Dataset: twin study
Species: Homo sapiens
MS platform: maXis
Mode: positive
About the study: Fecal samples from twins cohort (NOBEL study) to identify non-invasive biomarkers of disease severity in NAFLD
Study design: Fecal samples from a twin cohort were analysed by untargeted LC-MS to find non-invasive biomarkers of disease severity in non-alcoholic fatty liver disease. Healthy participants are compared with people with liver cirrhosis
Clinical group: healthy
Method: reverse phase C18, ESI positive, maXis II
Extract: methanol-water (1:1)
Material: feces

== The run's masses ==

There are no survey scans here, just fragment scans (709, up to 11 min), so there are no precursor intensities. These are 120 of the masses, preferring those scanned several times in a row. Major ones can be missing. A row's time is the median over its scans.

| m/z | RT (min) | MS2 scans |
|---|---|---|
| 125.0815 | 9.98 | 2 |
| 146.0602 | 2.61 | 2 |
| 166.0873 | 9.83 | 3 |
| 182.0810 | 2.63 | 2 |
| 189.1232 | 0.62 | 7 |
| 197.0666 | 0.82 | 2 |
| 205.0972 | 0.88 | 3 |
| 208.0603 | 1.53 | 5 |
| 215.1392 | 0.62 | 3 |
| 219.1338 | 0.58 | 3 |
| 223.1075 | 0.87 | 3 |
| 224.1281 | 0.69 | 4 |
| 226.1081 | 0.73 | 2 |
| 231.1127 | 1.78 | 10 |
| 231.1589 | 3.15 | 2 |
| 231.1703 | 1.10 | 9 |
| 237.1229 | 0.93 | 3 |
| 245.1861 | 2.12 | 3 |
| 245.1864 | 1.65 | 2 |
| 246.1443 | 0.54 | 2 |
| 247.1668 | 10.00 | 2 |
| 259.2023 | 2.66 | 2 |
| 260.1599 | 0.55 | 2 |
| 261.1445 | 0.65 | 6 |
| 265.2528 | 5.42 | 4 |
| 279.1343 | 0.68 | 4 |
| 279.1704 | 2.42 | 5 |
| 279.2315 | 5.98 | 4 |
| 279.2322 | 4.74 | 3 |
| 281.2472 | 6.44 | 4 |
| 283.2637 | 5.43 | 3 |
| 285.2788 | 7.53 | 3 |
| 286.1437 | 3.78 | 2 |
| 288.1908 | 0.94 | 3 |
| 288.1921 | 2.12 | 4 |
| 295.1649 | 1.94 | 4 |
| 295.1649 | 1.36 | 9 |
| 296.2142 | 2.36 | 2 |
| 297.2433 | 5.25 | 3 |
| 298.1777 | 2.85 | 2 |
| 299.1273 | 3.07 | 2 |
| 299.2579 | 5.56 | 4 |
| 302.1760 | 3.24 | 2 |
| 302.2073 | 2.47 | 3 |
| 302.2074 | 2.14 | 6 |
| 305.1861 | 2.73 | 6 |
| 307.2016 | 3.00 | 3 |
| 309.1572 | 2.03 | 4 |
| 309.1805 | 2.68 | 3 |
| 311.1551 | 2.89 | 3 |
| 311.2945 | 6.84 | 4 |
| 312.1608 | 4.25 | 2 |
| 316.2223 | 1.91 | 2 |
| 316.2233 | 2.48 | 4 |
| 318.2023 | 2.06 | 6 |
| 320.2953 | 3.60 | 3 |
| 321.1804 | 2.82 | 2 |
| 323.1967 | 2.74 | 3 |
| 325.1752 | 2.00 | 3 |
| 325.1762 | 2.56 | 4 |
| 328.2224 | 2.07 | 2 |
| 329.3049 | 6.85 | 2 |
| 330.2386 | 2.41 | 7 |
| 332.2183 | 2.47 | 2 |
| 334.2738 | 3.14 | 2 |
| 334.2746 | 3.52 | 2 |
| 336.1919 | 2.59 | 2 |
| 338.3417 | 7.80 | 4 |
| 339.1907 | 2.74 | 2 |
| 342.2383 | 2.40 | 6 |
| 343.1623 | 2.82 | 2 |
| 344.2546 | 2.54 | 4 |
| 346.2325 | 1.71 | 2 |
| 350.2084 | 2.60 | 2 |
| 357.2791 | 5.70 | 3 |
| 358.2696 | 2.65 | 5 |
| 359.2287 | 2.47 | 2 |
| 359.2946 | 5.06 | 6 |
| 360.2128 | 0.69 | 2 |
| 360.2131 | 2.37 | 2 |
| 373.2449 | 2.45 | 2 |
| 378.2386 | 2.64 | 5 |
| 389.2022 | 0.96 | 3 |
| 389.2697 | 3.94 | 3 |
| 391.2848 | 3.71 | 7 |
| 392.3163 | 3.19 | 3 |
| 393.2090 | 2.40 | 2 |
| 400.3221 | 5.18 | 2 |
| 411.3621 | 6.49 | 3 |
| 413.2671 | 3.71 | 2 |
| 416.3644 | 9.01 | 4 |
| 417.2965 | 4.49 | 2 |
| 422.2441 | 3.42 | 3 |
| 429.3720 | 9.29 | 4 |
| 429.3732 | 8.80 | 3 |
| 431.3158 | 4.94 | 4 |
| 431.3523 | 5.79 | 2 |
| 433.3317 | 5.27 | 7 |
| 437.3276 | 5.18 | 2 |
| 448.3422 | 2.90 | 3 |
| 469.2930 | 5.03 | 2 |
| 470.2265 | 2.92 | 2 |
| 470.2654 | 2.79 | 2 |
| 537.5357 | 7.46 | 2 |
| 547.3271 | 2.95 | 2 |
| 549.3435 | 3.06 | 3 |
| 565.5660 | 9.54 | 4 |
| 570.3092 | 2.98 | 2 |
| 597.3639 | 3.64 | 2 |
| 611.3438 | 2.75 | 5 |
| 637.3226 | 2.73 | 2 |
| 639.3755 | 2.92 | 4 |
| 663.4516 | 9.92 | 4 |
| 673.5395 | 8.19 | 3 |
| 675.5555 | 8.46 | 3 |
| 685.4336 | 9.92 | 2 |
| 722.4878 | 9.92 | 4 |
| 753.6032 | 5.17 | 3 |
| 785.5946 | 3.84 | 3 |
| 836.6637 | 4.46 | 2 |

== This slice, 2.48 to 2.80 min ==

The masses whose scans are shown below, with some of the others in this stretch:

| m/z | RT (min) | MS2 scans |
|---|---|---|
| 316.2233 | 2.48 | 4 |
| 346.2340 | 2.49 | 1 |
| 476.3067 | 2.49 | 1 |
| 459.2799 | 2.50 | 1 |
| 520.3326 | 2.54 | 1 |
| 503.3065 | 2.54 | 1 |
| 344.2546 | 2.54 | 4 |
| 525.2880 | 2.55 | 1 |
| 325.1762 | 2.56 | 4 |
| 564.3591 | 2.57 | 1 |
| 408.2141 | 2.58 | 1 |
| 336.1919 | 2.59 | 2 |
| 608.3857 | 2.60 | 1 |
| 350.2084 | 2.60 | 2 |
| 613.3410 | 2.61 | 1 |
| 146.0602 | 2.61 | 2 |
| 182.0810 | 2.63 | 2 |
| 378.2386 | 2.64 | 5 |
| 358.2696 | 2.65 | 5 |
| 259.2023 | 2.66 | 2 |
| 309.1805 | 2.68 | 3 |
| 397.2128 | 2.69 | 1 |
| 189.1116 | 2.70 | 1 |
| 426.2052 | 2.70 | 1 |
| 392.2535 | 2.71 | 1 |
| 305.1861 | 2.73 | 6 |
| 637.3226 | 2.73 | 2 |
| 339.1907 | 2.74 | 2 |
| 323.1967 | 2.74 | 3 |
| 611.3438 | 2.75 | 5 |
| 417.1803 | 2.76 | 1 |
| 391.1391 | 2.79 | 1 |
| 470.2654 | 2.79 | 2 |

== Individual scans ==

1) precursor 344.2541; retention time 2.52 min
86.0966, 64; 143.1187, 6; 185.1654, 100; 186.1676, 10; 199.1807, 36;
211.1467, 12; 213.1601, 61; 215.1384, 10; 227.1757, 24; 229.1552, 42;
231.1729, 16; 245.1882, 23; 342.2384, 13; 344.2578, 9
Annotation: Likely formula C17H33N3O4 ([M+H]+, ion C17H34N3O4+). Confidence 0.98.
Assigned peaks: 86.0966 C5H12N+; 143.1187 C7H15N2O+; 185.1654 C10H21N2O+; 199.1807 C11H23N2O+; 213.1601 C11H21N2O2+; 215.1384 C10H19N2O3+; 227.1757 C12H23N2O2+; 229.1552 C11H21N2O3+; 231.1729 C14H21N3+•; 245.1882 C15H23N3+•; 344.2578 precursor

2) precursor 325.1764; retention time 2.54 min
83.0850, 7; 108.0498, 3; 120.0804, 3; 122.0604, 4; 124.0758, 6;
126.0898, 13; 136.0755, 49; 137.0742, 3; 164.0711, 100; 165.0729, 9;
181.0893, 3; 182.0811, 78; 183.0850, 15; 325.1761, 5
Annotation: Likely formula C16H24N2O5 ([M+H]+, ion C16H25N2O5+). A better scan would help confirm this. Confidence 0.72.
Assigned peaks: 83.0850 C6H11+; 124.0758 C7H10NO+; 136.0755 C8H10NO+; 164.0711 C9H10NO2+; 182.0811 C9H12NO3+; 325.1761 precursor

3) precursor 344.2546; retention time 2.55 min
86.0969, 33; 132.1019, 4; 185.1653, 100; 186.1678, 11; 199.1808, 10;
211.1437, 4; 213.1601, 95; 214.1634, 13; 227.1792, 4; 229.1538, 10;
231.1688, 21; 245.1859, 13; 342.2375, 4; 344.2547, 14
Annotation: [M+H]+ of C17H33N3O4; a weak lead is Ile-Val-Leu, CCC(C)C(N)C(=O)NC(C(=O)NC(CC(C)C)C(=O)O)C(C)C or something close to it. Confidence 0.51. Likely class: Polypeptides.
Assigned peaks: 86.0969 C5H12N+; 132.1019 C6H14NO2+; 185.1653 C10H21N2O+; 199.1808 C11H23N2O+; 211.1437 C11H19N2O2+; 213.1601 C11H21N2O2+; 229.1538 C11H21N2O3+; 245.1859 C12H25N2O3+ (loss of C5H9NO); 344.2547 precursor

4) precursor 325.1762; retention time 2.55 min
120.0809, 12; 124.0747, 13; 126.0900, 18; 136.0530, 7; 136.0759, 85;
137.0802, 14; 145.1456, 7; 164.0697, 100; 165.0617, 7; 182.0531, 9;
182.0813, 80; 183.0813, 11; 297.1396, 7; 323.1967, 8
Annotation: Likely formula C16H24N2O5 ([M+H]+, ion C16H25N2O5+). A better scan would help confirm this. Confidence 0.73.
Assigned peaks: 120.0809 C8H10N+; 124.0747 C7H10NO+; 136.0759 C8H10NO+; 164.0697 C9H10NO2+; 182.0813 C9H12NO3+

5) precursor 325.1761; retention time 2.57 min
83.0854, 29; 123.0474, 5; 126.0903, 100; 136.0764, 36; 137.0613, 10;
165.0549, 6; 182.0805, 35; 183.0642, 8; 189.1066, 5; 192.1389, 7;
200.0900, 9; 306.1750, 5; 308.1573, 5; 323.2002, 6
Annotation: Ion formula probably C16H25N2O5+. A better scan would help confirm this. Confidence 0.71.
Assigned peaks: 83.0854 C6H11+; 126.0903 C7H12NO+; 136.0764 C8H10NO+; 165.0549 C9H9O3+; 182.0805 C9H12NO3+; 183.0642 C9H11O4+; 192.1389 C12H18NO+

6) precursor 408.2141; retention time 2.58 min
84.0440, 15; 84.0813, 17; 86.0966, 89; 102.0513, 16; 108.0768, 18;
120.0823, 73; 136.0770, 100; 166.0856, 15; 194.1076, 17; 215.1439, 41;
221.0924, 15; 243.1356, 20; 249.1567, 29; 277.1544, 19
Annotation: Ion formula probably C20H30N3O6+. A better scan would help confirm this.

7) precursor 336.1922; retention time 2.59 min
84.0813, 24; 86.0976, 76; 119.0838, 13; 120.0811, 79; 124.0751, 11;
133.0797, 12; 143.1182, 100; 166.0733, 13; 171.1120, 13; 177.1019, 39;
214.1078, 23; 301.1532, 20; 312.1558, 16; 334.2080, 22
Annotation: Likely formula C17H25N3O4 ([M+H]+, ion C17H26N3O4+). A better scan would help confirm this. Confidence 0.80.
Possible structures for C17H25N3O4 [M+H]+ (probability): 0.17 Gly-Leu-Phe, CC(C)CC(NC(=O)CN)C(=O)NC(Cc1ccccc1)C(=O)O; 0.11 Leu-Gly-Phe, CC(C)CC(N)C(=O)NCC(=O)NC(Cc1ccccc1)C(=O)O; 0.03 Gly-Phe-Leu, CC(C)CC(NC(=O)C(Cc1ccccc1)NC(=O)CN)C(=O)O; 0.69 other
Assigned peaks: 84.0813 C5H10N+; 120.0811 C8H10N+; 124.0751 C7H10NO+; 143.1182 C7H15N2O+; 166.0733 C8H10N2O2+•; 171.1120 C8H15N2O2+; 177.1019 C10H13N2O+; 214.1078 C10H16NO4+; 301.1532 C17H21N2O3+ (loss of H2O + NH3)

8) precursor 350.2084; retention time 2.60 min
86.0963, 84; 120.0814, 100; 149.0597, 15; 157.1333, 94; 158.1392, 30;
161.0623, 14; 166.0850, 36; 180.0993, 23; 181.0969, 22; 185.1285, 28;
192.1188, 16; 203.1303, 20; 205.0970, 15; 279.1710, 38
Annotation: [M+H]+ of C18H27N3O4; a weak lead is Ala-Leu-Phe, CC(C)CC(NC(=O)C(C)N)C(=O)NC(Cc1ccccc1)C(=O)O or something close to it. A better scan would help confirm this. Confidence 0.52.
Possible structures for C18H27N3O4 [M+H]+ (probability): 0.33 Ala-Leu-Phe, CC(C)CC(NC(=O)C(C)N)C(=O)NC(Cc1ccccc1)C(=O)O; 0.03 Ala-Ile-Phe, CCC(C)C(NC(=O)C(C)N)C(=O)NC(Cc1ccccc1)C(=O)O; 0.03 Ala-Phe-Leu, CC(C)CC(NC(=O)C(Cc1ccccc1)NC(=O)C(C)N)C(=O)O; 0.61 other
Assigned peaks: 86.0963 C5H12N+; 120.0814 C8H10N+; 149.0597 C9H9O2+; 157.1333 C8H17N2O+; 181.0969 C9H13N2O2+; 185.1285 C9H17N2O2+; 203.1303 C13H17NO+•; 205.0970 C11H13N2O2+; 279.1710 C15H23N2O3+ (loss of C3H5NO)

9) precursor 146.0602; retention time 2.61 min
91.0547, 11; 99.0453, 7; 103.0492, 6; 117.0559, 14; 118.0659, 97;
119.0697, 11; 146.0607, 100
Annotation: Ion formula C9H8NO+; adduct and structure open. A better scan would help confirm this. Confidence 0.91.
Assigned peaks: 91.0547 C7H7+ (loss of C2HNO); 118.0659 C8H8N+ (loss of CO); 146.0607 precursor

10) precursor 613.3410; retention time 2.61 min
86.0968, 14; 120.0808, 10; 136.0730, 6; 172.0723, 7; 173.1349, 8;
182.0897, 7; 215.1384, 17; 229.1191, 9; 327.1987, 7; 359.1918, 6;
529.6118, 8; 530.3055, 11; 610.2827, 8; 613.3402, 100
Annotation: Low-mass fragments fit 120.0808 C8H10N+, 86.0968 C5H12N+. Commonly read as 120.0808 (phenylalanine immonium), 86.0968 (leucine or isoleucine immonium), though other structures fit. No confident formula. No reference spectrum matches.

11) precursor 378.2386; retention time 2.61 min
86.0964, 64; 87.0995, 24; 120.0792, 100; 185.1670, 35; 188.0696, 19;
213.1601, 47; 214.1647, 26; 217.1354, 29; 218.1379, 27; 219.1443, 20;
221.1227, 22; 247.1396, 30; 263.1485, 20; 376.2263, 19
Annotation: Likely formula C20H31N3O4 ([M+H]+, ion C20H32N3O4+).

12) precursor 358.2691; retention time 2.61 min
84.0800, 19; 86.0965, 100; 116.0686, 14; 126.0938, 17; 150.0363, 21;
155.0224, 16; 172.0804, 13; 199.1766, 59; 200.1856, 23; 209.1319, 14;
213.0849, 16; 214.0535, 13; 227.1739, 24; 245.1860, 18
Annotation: Ion formula probably C18H36N3O4+. A better scan would help confirm this.

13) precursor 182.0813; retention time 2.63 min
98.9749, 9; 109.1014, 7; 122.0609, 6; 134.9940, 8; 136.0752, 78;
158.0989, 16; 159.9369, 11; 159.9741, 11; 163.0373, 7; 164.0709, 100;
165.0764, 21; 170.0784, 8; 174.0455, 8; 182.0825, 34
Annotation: Likely formula C9H11NO3 ([M+H]+, ion C9H12NO3+). A better scan would help confirm this. Confidence 0.84.
Assigned peaks: 136.0752 C8H10NO+ (loss of CH2O2); 164.0709 C9H10NO2+ (loss of H2O); 182.0825 precursor

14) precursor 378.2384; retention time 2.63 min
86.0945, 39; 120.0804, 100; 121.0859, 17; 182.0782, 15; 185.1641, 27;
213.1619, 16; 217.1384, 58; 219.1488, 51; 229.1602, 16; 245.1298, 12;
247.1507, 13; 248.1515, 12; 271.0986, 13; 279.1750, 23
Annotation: [M+H]+ of C20H31N3O4; a weak lead is Phe-Leu-Val, CC(C)CC(NC(=O)C(N)Cc1ccccc1)C(=O)NC(C(=O)O)C(C)C or something close to it.

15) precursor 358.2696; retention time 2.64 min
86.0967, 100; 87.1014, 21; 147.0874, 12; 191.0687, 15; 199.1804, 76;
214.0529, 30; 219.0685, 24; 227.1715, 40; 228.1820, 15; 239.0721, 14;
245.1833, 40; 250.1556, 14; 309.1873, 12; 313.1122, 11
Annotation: Ion formula C18H36N3O4+; adduct and structure open.

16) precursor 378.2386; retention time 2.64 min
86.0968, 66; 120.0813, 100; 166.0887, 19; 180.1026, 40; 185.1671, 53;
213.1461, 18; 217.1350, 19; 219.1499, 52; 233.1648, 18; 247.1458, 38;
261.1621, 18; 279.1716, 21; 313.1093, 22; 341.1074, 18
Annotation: Likely formula C20H31N3O4 ([M+H]+, ion C20H32N3O4+). Confidence 0.74.
Possible structures for C20H31N3O4 [M+H]+ (probability): 0.07 Val-Ile-Phe, CCC(C)C(NC(=O)C(N)C(C)C)C(=O)NC(Cc1ccccc1)C(=O)O; 0.03 Val-Phe-Ile, CCC(C)C(NC(=O)C(Cc1ccccc1)NC(=O)C(N)C(C)C)C(=O)O; 0.90 other
Assigned peaks: 86.0968 C5H12N+; 120.0813 C8H10N+; 180.1026 C10H14NO2+; 219.1499 C13H19N2O+; 233.1648 C14H21N2O+; 279.1716 C18H21N3+•

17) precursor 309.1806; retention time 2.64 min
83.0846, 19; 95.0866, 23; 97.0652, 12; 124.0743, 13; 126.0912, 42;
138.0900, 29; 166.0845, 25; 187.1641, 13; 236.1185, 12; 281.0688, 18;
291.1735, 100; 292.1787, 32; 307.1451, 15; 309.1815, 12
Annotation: Likely formula C16H24N2O4 ([M+H]+, ion C16H25N2O4+).

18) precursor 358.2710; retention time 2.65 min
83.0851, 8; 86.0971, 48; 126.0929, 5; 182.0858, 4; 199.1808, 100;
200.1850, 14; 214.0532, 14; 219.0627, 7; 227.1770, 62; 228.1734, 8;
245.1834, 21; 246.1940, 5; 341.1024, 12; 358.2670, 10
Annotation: Likely formula C18H35N3O4 ([M+H]+, ion C18H36N3O4+). A better scan would help confirm this. Confidence 0.75.
Possible structures for C18H35N3O4 [M+H]+ (probability): 0.16 Leu-leu-leu, CC(C)CC(N)C(=O)NC(CC(C)C)C(=O)NC(CC(C)C)C(=O)O; 0.07 Ile-Ile-Ile, CCC(C)C(N)C(=O)NC(C(=O)NC(C(=O)O)C(C)CC)C(C)CC; 0.04 Leu-Ile-Ile, CCC(C)C(NC(=O)C(NC(=O)C(N)CC(C)C)C(C)CC)C(=O)O; 0.03 Leu-Leu-Ile, CCC(C)C(NC(=O)C(CC(C)C)NC(=O)C(N)CC(C)C)C(=O)O; 0.03 Leu-Ile-Leu, CCC(C)C(NC(=O)C(N)CC(C)C)C(=O)NC(CC(C)C)C(=O)O; 0.67 other
Assigned peaks: 83.0851 C6H11+; 86.0971 C5H12N+; 199.1808 C11H23N2O+; 358.2670 precursor

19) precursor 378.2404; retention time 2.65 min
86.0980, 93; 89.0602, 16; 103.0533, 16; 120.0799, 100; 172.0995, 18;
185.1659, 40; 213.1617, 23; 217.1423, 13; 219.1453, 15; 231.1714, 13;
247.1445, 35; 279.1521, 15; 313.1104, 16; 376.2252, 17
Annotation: Ion formula C20H32N3O4+; adduct and structure open. A better scan would help confirm this.

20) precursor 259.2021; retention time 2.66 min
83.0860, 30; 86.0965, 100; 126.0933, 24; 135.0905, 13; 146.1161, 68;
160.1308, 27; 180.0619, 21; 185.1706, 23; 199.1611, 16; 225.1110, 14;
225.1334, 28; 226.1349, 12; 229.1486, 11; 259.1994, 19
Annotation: Ion formula probably C13H27N2O3+. Much of the strong signal is not assigned to this ion.

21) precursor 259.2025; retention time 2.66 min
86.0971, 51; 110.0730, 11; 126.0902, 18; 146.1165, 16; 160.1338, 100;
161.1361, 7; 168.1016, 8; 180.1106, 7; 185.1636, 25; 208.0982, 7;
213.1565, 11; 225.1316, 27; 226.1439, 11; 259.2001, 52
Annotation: Likely formula C13H26N2O3 ([M+H]+, ion C13H27N2O3+). A better scan would help confirm this. Confidence 0.77.
Possible structures for C13H26N2O3 [M+H]+ (probability): 0.10 Leu-leu-ome, COC(=O)C(CC(C)C)NC(=O)C(N)CC(C)C; 0.07 CCC(C)C(NC(=O)C(N)CC(C)C)C(=O)OC (in silico); 0.83 other
Assigned peaks: 86.0971 C5H12N+; 146.1165 C7H16NO2+; 160.1338 C8H18NO2+ (loss of C5H9NO); 259.2001 precursor

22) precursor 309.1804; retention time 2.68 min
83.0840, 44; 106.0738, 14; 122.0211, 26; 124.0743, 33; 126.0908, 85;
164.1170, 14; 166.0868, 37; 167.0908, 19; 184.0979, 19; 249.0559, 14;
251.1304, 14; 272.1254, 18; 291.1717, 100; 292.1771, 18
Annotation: Ion formula probably C16H25N2O4+.

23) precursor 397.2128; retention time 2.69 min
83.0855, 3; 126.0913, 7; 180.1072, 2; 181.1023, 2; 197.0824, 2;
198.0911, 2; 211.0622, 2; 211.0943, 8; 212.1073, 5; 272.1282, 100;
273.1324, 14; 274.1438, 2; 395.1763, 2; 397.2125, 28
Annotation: Ion formula C23H29N2O4+; adduct and structure open. Confidence 0.97.
Assigned peaks: 126.0913 C7H12NO+; 212.1073 C14H14NO+; 272.1282 C16H18NO3+; 397.2125 precursor

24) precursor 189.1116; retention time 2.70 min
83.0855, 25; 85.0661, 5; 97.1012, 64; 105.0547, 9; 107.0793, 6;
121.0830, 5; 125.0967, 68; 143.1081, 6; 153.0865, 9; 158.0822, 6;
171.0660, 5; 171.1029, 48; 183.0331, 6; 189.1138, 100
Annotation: [M+H]+, C9H16O4, O=C(O)CCCCCCCC(=O)O, Azelaic acid [level 2]. (Fatty Acyls).
Assigned peaks: 83.0855 C6H11+; 97.1012 C7H13+ (loss of C2H4O4); 125.0967 C8H13O+ (loss of CH2O2 + H2O); 189.1138 precursor

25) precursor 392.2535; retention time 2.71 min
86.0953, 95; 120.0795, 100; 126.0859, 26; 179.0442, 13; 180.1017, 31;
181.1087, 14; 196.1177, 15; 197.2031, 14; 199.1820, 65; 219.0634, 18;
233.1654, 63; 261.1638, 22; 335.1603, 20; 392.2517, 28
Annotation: Ion formula probably C21H34N3O4+.

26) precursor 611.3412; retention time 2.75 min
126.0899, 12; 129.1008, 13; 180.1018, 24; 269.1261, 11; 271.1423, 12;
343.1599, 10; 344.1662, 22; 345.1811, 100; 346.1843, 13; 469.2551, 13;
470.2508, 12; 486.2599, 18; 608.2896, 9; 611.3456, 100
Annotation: Likely formula C33H46N4O7 ([M+H]+, ion C33H47N4O7+). Confidence 0.82. Likely class: Tetrapyrroles and derivatives. A better scan would help confirm this.
Assigned peaks: 180.1018 C10H14NO2+; 269.1261 C13H19NO5+•; 271.1423 C13H21NO5+•; 343.1599 C14H23N4O6+; 345.1811 C19H25N2O4+; 469.2551 C26H35N3O5+•; 470.2508 C25H34N4O5+•; 486.2599 C26H36N3O6+

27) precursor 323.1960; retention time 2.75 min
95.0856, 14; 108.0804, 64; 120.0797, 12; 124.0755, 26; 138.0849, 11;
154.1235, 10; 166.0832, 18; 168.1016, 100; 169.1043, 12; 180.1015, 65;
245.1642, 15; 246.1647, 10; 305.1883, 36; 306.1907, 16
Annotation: Ion formula probably C17H27N2O4+. Another ion of the same compound would help confirm this. Confidence 0.77.
Assigned peaks: 95.0856 C7H11+; 108.0804 C7H10N+; 120.0797 C8H10N+; 124.0755 C7H10NO+; 168.1016 C9H14NO2+; 180.1015 C10H14NO2+; 245.1642 C15H21N2O+ (loss of C2H6O3)

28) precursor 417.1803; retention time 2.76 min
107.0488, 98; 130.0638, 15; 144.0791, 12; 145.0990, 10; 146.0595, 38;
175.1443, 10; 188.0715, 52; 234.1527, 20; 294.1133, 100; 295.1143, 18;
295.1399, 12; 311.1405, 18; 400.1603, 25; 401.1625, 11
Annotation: Likely formula C25H24N2O4 ([M+H]+, ion C25H25N2O4+). A better scan would help confirm this. Confidence 0.92.
Assigned peaks: 107.0488 C7H7O+; 146.0595 C9H8NO+; 294.1133 C18H16NO3+

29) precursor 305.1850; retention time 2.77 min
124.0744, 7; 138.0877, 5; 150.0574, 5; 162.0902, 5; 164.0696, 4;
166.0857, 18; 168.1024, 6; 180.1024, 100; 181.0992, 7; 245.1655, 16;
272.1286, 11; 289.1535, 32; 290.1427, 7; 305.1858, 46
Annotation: Likely formula C17H24N2O3 ([M+H]+, ion C17H25N2O3+). Confidence 0.75.
Assigned peaks: 162.0902 C10H12NO+; 164.0696 C9H10NO2+; 166.0857 C9H12NO2+; 168.1024 C9H14NO2+; 180.1024 C10H14NO2+; 245.1655 C15H21N2O+ (loss of C2H4O2); 289.1535 C16H21N2O3+ (loss of CH4); 305.1858 precursor

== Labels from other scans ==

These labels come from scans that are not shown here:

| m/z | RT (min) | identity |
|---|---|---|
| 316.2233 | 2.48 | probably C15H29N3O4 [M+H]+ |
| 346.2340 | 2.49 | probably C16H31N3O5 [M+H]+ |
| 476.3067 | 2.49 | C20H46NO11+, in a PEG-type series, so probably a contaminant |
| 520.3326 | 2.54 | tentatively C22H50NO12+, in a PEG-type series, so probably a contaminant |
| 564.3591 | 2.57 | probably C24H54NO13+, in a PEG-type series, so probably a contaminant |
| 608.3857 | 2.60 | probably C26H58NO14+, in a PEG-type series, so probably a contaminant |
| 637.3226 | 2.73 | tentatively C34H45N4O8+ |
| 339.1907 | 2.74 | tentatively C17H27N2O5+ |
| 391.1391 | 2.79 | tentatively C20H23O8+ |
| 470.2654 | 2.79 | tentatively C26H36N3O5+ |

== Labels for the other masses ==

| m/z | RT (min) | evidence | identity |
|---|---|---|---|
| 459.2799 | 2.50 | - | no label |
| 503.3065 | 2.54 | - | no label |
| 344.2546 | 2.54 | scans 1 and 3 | tentatively Ile-Val-Leu or an isomer, C17H33N3O4 [M+H]+ |
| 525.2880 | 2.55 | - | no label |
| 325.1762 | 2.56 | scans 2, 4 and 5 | probably C16H24N2O5 [M+H]+ |
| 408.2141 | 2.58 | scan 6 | tentatively C20H30N3O6+ |
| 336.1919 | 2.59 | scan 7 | probably C17H25N3O4 [M+H]+ |
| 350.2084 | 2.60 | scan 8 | tentatively Ala-Leu-Phe or an isomer, C18H27N3O4 [M+H]+ |
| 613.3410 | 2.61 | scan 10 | no label |
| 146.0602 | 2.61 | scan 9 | probably C9H8NO+ |
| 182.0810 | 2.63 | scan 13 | probably C9H11NO3 [M+H]+ |
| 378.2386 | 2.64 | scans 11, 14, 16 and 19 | tentatively Phe-Leu-Val or an isomer, C20H31N3O4 [M+H]+ |
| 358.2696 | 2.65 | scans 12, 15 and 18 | probably C18H35N3O4 [M+H]+ |
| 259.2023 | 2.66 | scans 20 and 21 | probably C13H26N2O3 [M+H]+ |
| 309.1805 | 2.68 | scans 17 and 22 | probably C16H24N2O4 [M+H]+ |
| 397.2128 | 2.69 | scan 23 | C23H29N2O4+ |
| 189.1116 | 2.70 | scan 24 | putatively Azelaic acid, C9H16O4 [M+H]+ |
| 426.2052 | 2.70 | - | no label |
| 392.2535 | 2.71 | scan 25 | tentatively C21H34N3O4+ |
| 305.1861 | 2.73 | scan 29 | probably C17H24N2O3 [M+H]+ |
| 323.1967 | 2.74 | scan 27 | tentatively C17H27N2O4+ |
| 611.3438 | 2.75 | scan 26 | probably C33H46N4O7 [M+H]+ |
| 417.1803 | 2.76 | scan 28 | probably C25H24N2O4 [M+H]+ |